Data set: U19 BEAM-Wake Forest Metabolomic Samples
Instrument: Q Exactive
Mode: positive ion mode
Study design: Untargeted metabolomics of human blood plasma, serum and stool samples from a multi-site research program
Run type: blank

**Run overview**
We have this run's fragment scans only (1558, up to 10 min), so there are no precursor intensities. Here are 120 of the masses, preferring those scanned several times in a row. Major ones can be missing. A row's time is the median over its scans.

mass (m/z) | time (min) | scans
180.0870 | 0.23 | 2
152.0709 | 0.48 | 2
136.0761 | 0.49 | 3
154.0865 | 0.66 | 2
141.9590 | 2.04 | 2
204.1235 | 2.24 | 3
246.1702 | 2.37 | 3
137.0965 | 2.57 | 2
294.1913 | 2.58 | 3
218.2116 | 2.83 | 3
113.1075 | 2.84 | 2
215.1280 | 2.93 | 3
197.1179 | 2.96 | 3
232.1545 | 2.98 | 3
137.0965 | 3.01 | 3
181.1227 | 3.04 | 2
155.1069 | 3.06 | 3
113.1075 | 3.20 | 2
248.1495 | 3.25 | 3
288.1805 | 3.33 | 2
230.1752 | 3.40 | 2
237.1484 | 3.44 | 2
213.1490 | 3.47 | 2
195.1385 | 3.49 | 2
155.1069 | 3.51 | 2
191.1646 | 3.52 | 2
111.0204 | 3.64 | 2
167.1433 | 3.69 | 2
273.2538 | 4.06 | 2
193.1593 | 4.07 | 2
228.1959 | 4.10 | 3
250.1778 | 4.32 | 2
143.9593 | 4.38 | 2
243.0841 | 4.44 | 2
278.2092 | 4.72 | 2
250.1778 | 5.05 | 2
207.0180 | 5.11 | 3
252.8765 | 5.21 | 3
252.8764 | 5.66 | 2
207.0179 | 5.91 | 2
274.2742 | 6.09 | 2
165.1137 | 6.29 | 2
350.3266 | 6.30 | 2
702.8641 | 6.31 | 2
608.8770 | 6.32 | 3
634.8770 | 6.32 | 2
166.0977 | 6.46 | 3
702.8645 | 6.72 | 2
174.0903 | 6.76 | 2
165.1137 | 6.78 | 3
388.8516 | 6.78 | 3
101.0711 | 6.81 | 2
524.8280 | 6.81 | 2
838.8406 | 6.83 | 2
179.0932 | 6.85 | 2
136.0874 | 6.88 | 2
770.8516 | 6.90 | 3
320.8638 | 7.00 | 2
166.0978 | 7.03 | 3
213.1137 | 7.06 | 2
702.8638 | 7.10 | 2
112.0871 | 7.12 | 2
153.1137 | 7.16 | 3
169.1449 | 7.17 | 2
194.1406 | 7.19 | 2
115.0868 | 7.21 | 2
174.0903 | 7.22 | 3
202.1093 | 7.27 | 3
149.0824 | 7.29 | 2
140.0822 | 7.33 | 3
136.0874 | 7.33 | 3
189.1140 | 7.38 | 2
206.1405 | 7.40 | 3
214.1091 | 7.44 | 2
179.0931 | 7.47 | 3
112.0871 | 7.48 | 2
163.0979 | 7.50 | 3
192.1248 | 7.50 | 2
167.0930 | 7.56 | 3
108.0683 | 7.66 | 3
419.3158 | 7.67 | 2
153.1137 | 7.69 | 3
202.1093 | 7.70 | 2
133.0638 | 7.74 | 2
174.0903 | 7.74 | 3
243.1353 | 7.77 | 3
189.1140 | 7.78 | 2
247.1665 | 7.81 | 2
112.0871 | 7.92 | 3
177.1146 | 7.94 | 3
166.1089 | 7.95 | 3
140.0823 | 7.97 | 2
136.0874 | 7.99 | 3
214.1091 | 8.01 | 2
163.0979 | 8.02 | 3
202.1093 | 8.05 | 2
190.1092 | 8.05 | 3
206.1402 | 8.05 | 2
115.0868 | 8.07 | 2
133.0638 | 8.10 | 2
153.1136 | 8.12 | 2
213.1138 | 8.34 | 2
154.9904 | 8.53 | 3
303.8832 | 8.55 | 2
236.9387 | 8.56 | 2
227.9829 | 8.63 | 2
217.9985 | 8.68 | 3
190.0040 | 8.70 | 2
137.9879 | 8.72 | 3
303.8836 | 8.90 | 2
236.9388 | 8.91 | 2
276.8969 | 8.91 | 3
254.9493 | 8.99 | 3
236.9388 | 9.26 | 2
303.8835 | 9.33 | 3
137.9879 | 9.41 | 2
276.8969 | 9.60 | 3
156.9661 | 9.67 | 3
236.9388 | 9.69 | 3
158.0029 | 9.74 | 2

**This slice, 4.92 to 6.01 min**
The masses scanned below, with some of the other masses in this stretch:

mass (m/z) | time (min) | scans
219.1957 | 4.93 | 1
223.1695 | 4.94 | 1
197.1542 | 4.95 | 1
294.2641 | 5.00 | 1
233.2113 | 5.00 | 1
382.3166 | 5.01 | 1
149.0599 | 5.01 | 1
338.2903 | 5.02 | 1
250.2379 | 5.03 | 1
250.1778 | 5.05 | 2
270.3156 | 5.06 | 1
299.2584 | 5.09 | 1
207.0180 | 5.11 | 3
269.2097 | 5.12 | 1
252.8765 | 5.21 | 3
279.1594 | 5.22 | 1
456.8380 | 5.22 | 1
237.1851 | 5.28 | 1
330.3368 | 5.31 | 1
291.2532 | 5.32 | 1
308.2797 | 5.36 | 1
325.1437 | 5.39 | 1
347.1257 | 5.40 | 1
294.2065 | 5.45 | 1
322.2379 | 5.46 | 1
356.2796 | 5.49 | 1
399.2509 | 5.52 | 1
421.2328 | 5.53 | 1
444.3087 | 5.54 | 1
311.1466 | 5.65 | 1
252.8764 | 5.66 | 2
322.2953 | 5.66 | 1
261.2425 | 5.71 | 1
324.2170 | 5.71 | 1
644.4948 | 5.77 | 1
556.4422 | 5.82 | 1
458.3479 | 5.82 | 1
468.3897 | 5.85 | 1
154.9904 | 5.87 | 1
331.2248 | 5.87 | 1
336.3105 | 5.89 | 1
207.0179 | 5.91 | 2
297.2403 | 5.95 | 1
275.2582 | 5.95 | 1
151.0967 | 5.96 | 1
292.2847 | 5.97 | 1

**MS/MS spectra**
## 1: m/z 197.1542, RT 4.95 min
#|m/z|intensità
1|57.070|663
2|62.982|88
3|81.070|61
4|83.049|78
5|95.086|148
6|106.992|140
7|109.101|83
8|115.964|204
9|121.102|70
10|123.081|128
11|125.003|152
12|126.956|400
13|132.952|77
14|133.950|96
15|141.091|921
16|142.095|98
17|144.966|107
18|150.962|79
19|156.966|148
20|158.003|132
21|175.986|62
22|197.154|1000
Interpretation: Ion formula probably C12H21O2+. The call may need more than this one scan.
Peaks:
57.070 = C4H9+
81.070 = C6H9+
83.049 = C5H7O+
95.086 = C7H11+
109.101 = C8H13+ loss of C4H8O2
121.102 = C9H13+ loss of C3H8O2
123.081 = C8H11O+ loss of C4H10O
141.091 = C8H13O2+ loss of C4H8
197.154 = precursor

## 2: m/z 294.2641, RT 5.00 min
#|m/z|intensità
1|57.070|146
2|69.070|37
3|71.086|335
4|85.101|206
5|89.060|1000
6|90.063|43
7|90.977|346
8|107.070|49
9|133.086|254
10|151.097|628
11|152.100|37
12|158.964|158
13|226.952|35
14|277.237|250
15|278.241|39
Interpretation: Ion C15H36NO4+, likely [M+NH4]+ of C15H32O4; structure open. Class: Organooxygen compounds.
Possible structures for C15H32O4 [M+NH4]+ (probability):
2-[2-(2-nonoxyethoxy)ethoxy]ethanol, CCCCCCCCCOCCOCCOCCO, p=0.49
2-[2-[2-(7-methyloctoxy)ethoxy]ethoxy]ethanol, CC(C)CCCCCCOCCOCCOCCO, p=0.04
2-[2-[2-(6-methyloctoxy)ethoxy]ethoxy]ethanol, CCC(C)CCCCCOCCOCCOCCO, p=0.04
other, p=0.43
Peaks:
57.070 = C4H9+
71.086 = C5H11+
85.101 = C6H13+
107.070 = C4H11O3+
151.097 = C6H15O4+
277.237 = C15H33O4+ loss of NH3

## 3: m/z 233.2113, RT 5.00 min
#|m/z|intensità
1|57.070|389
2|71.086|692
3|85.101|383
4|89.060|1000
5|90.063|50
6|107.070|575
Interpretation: [M+H]+ of C13H28O3; best candidate, uncertain: 2-(2-nonoxyethoxy)ethanol, CCCCCCCCCOCCOCCO. Class: Organooxygen compounds.
Possible structures for C13H28O3 [M+H]+ (probability):
2-(2-nonoxyethoxy)ethanol, CCCCCCCCCOCCOCCO, p=0.58
2-[2-(7-methyloctoxy)ethoxy]ethanol, CC(C)CCCCCCOCCOCCO, p=0.04
other, p=0.38
Peaks:
57.070 = C4H9+
71.086 = C5H11+
85.101 = C6H13+
107.070 = C4H11O3+

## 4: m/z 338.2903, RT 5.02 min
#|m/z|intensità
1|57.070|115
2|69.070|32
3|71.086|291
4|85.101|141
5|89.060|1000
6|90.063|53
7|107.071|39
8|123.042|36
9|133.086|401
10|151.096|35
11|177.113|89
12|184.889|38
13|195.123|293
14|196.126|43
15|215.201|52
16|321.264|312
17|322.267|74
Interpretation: Ion C17H40NO5+, likely [M+NH4]+ of C17H36O5; structure open. Class: Organooxygen compounds.
Possible structures for C17H36O5 [M+NH4]+ (probability):
2-[2-[2-(2-nonoxyethoxy)ethoxy]ethoxy]ethanol, CCCCCCCCCOCCOCCOCCOCCO, p=0.29
2-[2-[2-[2-(7-methyloctoxy)ethoxy]ethoxy]ethoxy]ethanol, CC(C)CCCCCCOCCOCCOCCOCCO, p=0.18
2-[2-[2-[2-(6-methyloctoxy)ethoxy]ethoxy]ethoxy]ethanol, CCC(C)CCCCCOCCOCCOCCOCCO, p=0.09
other, p=0.44
Peaks:
57.070 = C4H9+
71.086 = C5H11+
85.101 = C6H13+
195.123 = C8H19O5+
321.264 = C17H37O5+ loss of NH3

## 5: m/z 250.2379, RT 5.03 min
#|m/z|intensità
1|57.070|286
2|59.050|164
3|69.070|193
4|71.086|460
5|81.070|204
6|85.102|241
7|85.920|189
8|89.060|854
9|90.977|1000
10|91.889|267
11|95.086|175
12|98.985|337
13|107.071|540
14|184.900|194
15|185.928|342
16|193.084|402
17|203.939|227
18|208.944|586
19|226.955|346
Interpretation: Elutes with scan 3, and together they fit one molecule, C13H28O3, as [M+H]+ there and [M+NH4]+ here. So this ion is probably C13H32NO3+.

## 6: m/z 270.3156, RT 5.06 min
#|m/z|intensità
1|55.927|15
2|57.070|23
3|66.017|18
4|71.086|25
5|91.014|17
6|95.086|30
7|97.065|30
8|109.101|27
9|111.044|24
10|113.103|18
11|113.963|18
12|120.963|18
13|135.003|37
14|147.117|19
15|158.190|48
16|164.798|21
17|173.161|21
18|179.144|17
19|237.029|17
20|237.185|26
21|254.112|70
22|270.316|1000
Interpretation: Ion formula probably C18H40N+.

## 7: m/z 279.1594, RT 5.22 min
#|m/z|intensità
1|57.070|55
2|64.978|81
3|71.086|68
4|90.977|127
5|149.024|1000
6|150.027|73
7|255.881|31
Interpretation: Ion C16H23O4+, likely [M+H]+ of C16H22O4; structure open. Class: Benzene and substituted derivatives.
Peaks:
57.070 = C4H9+
71.086 = C5H11+
149.024 = C8H5O3+

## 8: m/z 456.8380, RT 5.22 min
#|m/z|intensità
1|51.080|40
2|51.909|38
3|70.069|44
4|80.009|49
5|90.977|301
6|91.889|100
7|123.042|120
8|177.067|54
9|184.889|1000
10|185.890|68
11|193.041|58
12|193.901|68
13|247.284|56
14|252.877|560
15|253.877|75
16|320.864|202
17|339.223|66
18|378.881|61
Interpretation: Likely inorganic or metal-containing ion.

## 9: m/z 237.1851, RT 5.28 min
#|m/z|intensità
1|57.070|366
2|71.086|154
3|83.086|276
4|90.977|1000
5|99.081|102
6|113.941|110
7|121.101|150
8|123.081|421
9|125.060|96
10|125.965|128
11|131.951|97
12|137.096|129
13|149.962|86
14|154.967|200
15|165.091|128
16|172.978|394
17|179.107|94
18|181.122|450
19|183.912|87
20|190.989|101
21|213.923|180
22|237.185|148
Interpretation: Ion C15H25O2+, likely [M+H]+ of C15H24O2; structure open.
Possible structures for C15H24O2 [M+H]+ (probability):
3,5-Di-tert-butyl-4-hydroxybenzyl alcohol, CC(C)(C)c1cc(CO)cc(C(C)(C)C)c1O, p=0.09
Geranyl tiglate, CC=C(C)C(=O)OCC=C(C)CCC=C(C)C, p=0.06
2,6-di-tert-butyl-4-methoxyphenol, COc1cc(C(C)(C)C)c(O)c(C(C)(C)C)c1, p=0.06
other, p=0.79
Peaks:
57.070 = C4H9+
71.086 = C5H11+
83.086 = C6H11+
99.081 = C6H11O+
121.101 = C9H13+
123.081 = C8H11O+
125.060 = C7H9O2+
137.096 = C9H13O+
165.091 = C10H13O2+ loss of C5H12
179.107 = C11H15O2+ loss of C4H10
181.122 = C11H17O2+ loss of C4H8
237.185 = precursor

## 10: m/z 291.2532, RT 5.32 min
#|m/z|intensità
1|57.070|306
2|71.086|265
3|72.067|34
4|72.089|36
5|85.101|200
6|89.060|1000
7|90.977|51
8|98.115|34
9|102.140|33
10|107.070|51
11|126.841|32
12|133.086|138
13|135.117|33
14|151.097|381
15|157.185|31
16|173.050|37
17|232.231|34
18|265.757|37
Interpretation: Tentatively 2-[2-(2-decoxyethoxy)ethoxy]ethanol, CCCCCCCCCCOCCOCCOCCO or a related isomer (C16H34O4, [M+H]+). Class: Organooxygen compounds.
Peaks:
57.070 = C4H9+
71.086 = C5H11+
85.101 = C6H13+
107.070 = C4H11O3+
151.097 = C6H15O4+

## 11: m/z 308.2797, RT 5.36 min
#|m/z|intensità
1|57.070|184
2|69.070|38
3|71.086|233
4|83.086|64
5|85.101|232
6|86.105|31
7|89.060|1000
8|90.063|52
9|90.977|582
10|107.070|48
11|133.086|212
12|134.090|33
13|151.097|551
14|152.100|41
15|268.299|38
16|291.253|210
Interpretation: Appears at about the same time as scan 10, and the two masses fit one molecule, C16H34O4, as [M+H]+ there and [M+NH4]+ here. So this ion is probably C16H38NO4+.
Possible structures for C16H34O4 [M+NH4]+ (probability):
2-[2-(2-decoxyethoxy)ethoxy]ethanol, CCCCCCCCCCOCCOCCOCCO, p=0.49
2-[2-[2-(8-methylnonoxy)ethoxy]ethoxy]ethanol, CC(C)CCCCCCCOCCOCCOCCO, p=0.14
2-[2-[2-(3-methylnonoxy)ethoxy]ethoxy]ethanol, CCCCCCC(C)CCOCCOCCOCCO, p=0.06
2-[2-[2-(7-methylnonoxy)ethoxy]ethoxy]ethanol, CCC(C)CCCCCCOCCOCCOCCO, p=0.04
other, p=0.27
Peaks:
57.070 = C4H9+
71.086 = C5H11+
83.086 = C6H11+
85.101 = C6H13+
107.070 = C4H11O3+
151.097 = C6H15O4+
291.253 = C16H35O4+ loss of NH3

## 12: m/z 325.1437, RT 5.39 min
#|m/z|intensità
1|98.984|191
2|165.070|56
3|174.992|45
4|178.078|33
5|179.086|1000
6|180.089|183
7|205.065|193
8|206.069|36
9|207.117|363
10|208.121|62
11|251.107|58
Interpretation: Composition C20H21O4+; not identified further.
Peaks:
165.070 = C13H9+
179.086 = C14H11+
205.065 = C15H9O+
207.117 = C16H15+
251.107 = C17H15O2+ loss of C3H6O2

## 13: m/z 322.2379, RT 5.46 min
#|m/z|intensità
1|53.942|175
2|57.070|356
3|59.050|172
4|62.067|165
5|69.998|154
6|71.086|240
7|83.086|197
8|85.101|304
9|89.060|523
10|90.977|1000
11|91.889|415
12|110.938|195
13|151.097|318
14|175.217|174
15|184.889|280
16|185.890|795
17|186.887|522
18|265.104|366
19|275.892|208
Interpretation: Ion formula probably C19H32NO3+.

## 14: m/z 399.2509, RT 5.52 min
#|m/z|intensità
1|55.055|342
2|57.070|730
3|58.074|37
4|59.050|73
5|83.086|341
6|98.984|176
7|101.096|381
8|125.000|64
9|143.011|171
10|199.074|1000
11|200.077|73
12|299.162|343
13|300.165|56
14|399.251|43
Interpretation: Tri(butoxyethyl)phosphate, CCCCOCCOP(=O)(OCCOCCCC)OCCOCCCC; C18H39O7P, [M+H]+. No standard was run. Class: Organic phosphoric acids and derivatives.
Possible structures for C18H39O7P [M+H]+ (probability):
Tri(butoxyethyl)phosphate, CCCCOCCOP(=O)(OCCOCCCC)OCCOCCCC, p=0.97
other, p=0.03
Peaks:
55.055 = C4H7+
57.070 = C4H9+
59.050 = C3H7O+
83.086 = C6H11+
98.984 = H4O4P+
101.096 = C6H13O+
125.000 = C2H6O4P+
143.011 = C2H8O5P+
199.074 = C6H16O5P+
299.162 = C12H28O6P+
399.251 = precursor

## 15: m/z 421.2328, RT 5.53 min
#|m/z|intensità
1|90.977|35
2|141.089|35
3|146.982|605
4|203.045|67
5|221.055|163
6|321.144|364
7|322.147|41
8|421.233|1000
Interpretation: Comes out with scan 14, and together they fit one molecule, C18H39O7P, as [M+H]+ there and [M+Na]+ here. That would make the ion C18H39NaO7P+.
Possible structures for C18H39O7P [M+Na]+ (probability):
Tri(butoxyethyl)phosphate, CCCCOCCOP(=O)(OCCOCCCC)OCCOCCCC, p=0.17
other, p=0.83
Peaks:
141.089 = C6H14NaO2+
146.982 = C2H5NaO4P+
203.045 = C6H13NaO4P+
221.055 = C6H15NaO5P+
321.144 = C12H27NaO6P+
421.233 = precursor

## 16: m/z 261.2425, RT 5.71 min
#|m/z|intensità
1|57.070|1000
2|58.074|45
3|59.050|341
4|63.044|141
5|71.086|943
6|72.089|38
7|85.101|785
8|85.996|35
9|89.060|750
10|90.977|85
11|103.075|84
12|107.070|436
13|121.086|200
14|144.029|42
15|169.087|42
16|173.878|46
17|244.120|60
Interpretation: Likely 2-(2-undecoxyethoxy)ethanol, CCCCCCCCCCCOCCOCCO or a close isomer (C15H32O3, [M+H]+). Class: Organooxygen compounds.
Peaks:
57.070 = C4H9+
59.050 = C3H7O+
63.044 = C2H7O2+
71.086 = C5H11+
85.101 = C6H13+
103.075 = C5H11O2+
107.070 = C4H11O3+
121.086 = C5H13O3+

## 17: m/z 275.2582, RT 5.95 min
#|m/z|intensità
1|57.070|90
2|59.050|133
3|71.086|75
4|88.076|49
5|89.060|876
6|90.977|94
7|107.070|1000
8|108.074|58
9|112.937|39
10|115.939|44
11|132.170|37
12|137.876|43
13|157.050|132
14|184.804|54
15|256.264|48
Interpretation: Tentatively 2-(2-dodecoxyethoxy)ethanol, CCCCCCCCCCCCOCCOCCO or a related isomer (C16H34O3, [M+H]+). Class: Organooxygen compounds.
Peaks:
57.070 = C4H9+
59.050 = C3H7O+
71.086 = C5H11+
107.070 = C4H11O3+

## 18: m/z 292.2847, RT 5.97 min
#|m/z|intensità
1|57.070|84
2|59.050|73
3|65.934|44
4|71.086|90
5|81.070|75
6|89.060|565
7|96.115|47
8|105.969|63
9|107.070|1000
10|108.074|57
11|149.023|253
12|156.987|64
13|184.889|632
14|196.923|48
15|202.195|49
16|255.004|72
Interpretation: Comes out with scan 17, and together they fit one molecule, C16H34O3, as [M+H]+ there and [M+NH4]+ here. That would make the ion C16H38NO3+.
Possible structures for C16H34O3 [M+NH4]+ (probability):
2-(2-dodecoxyethoxy)ethanol, CCCCCCCCCCCCOCCOCCO, p=0.49
other, p=0.51
Peaks:
57.070 = C4H9+
59.050 = C3H7O+
71.086 = C5H11+
81.070 = C6H9+
107.070 = C4H11O3+

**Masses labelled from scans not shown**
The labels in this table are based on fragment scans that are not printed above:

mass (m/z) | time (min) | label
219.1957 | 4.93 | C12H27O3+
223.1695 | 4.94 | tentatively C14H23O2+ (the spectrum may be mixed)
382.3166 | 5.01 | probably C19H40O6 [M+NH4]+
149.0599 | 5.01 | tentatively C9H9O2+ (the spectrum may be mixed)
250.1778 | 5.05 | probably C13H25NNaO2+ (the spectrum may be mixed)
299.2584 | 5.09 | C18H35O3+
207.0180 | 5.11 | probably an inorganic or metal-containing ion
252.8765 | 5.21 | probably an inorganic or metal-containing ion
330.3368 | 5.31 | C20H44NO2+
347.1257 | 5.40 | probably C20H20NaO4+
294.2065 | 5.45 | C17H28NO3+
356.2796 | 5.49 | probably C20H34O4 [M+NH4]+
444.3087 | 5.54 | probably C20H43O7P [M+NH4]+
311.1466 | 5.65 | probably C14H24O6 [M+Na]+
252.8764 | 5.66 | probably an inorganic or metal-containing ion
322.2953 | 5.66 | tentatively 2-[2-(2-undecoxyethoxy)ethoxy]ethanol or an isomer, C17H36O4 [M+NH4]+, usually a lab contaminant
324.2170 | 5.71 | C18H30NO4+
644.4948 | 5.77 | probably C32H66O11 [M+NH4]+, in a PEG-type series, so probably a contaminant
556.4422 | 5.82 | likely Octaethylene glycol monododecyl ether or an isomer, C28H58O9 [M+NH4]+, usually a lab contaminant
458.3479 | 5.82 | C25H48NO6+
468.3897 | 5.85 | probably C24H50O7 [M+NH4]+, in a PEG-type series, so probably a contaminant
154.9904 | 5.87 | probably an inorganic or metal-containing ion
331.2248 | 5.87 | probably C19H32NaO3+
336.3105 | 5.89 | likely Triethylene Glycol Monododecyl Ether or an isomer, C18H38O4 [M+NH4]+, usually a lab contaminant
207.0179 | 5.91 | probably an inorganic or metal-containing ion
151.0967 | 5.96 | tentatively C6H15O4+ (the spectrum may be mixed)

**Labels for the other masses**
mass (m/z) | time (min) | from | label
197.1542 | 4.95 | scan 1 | tentatively C12H21O2+
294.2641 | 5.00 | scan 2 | probably C15H32O4 [M+NH4]+
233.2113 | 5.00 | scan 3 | tentatively 2-(2-nonoxyethoxy)ethanol, C13H28O3 [M+H]+, usually a lab contaminant
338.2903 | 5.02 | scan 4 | probably C17H36O5 [M+NH4]+
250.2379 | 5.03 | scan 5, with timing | probably [M+NH4]+ of the molecule that gives 233.2113 (tentatively 2-(2-nonoxyethoxy)ethanol), usually a lab contaminant
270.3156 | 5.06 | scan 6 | tentatively C18H40N+
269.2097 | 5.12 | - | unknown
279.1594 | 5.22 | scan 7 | probably C16H22O4 [M+H]+
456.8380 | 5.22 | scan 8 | probably an inorganic or metal-containing ion
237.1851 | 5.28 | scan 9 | probably C15H24O2 [M+H]+
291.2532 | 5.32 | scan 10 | tentatively 2-[2-(2-decoxyethoxy)ethoxy]ethanol or an isomer, C16H34O4 [M+H]+, usually a lab contaminant
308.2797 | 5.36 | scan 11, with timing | probably [M+NH4]+ of the molecule that gives 291.2532 (tentatively 2-[2-(2-decoxyethoxy)ethoxy]ethanol or an isomer), usually a lab contaminant
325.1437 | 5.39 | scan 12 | C20H21O4+
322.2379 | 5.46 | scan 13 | tentatively C19H32NO3+
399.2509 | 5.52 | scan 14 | Tri(butoxyethyl)phosphate, C18H39O7P [M+H]+, usually a lab contaminant
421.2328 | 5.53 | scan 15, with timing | probably [M+Na]+ of the molecule that gives 399.2509 (Tri(butoxyethyl)phosphate), usually a lab contaminant
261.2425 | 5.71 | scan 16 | likely 2-(2-undecoxyethoxy)ethanol or an isomer, C15H32O3 [M+H]+, usually a lab contaminant
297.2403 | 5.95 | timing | probably [M+Na]+ of the molecule that gives 275.2582 (tentatively 2-(2-dodecoxyethoxy)ethanol or an isomer), usually a lab contaminant
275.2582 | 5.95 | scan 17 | tentatively 2-(2-dodecoxyethoxy)ethanol or an isomer, C16H34O3 [M+H]+, usually a lab contaminant
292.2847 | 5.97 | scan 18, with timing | probably [M+NH4]+ of the molecule that gives 275.2582 (tentatively 2-(2-dodecoxyethoxy)ethanol or an isomer), usually a lab contaminant

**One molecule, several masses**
- At 5.00 min, 2 masses probably come from one molecule, tentatively 2-(2-nonoxyethoxy)ethanol (C13H28O3), usually a lab contaminant: 233.2113 [M+H]+ and 250.2379 [M+NH4]+.
- At 5.32 min, 2 masses probably come from one molecule, tentatively 2-[2-(2-decoxyethoxy)ethoxy]ethanol or an isomer (C16H34O4), usually a lab contaminant: 291.2532 [M+H]+ and 308.2797 [M+NH4]+.
- At 5.52 min, 2 masses probably come from one molecule, Tri(butoxyethyl)phosphate (C18H39O7P), usually a lab contaminant: 399.2509 [M+H]+ and 421.2328 [M+Na]+.
- At 5.95 min, 3 masses probably come from one molecule, tentatively 2-(2-dodecoxyethoxy)ethanol or an isomer (C16H34O3), usually a lab contaminant: 275.2582 [M+H]+, 297.2403 [M+Na]+ and 292.2847 [M+NH4]+.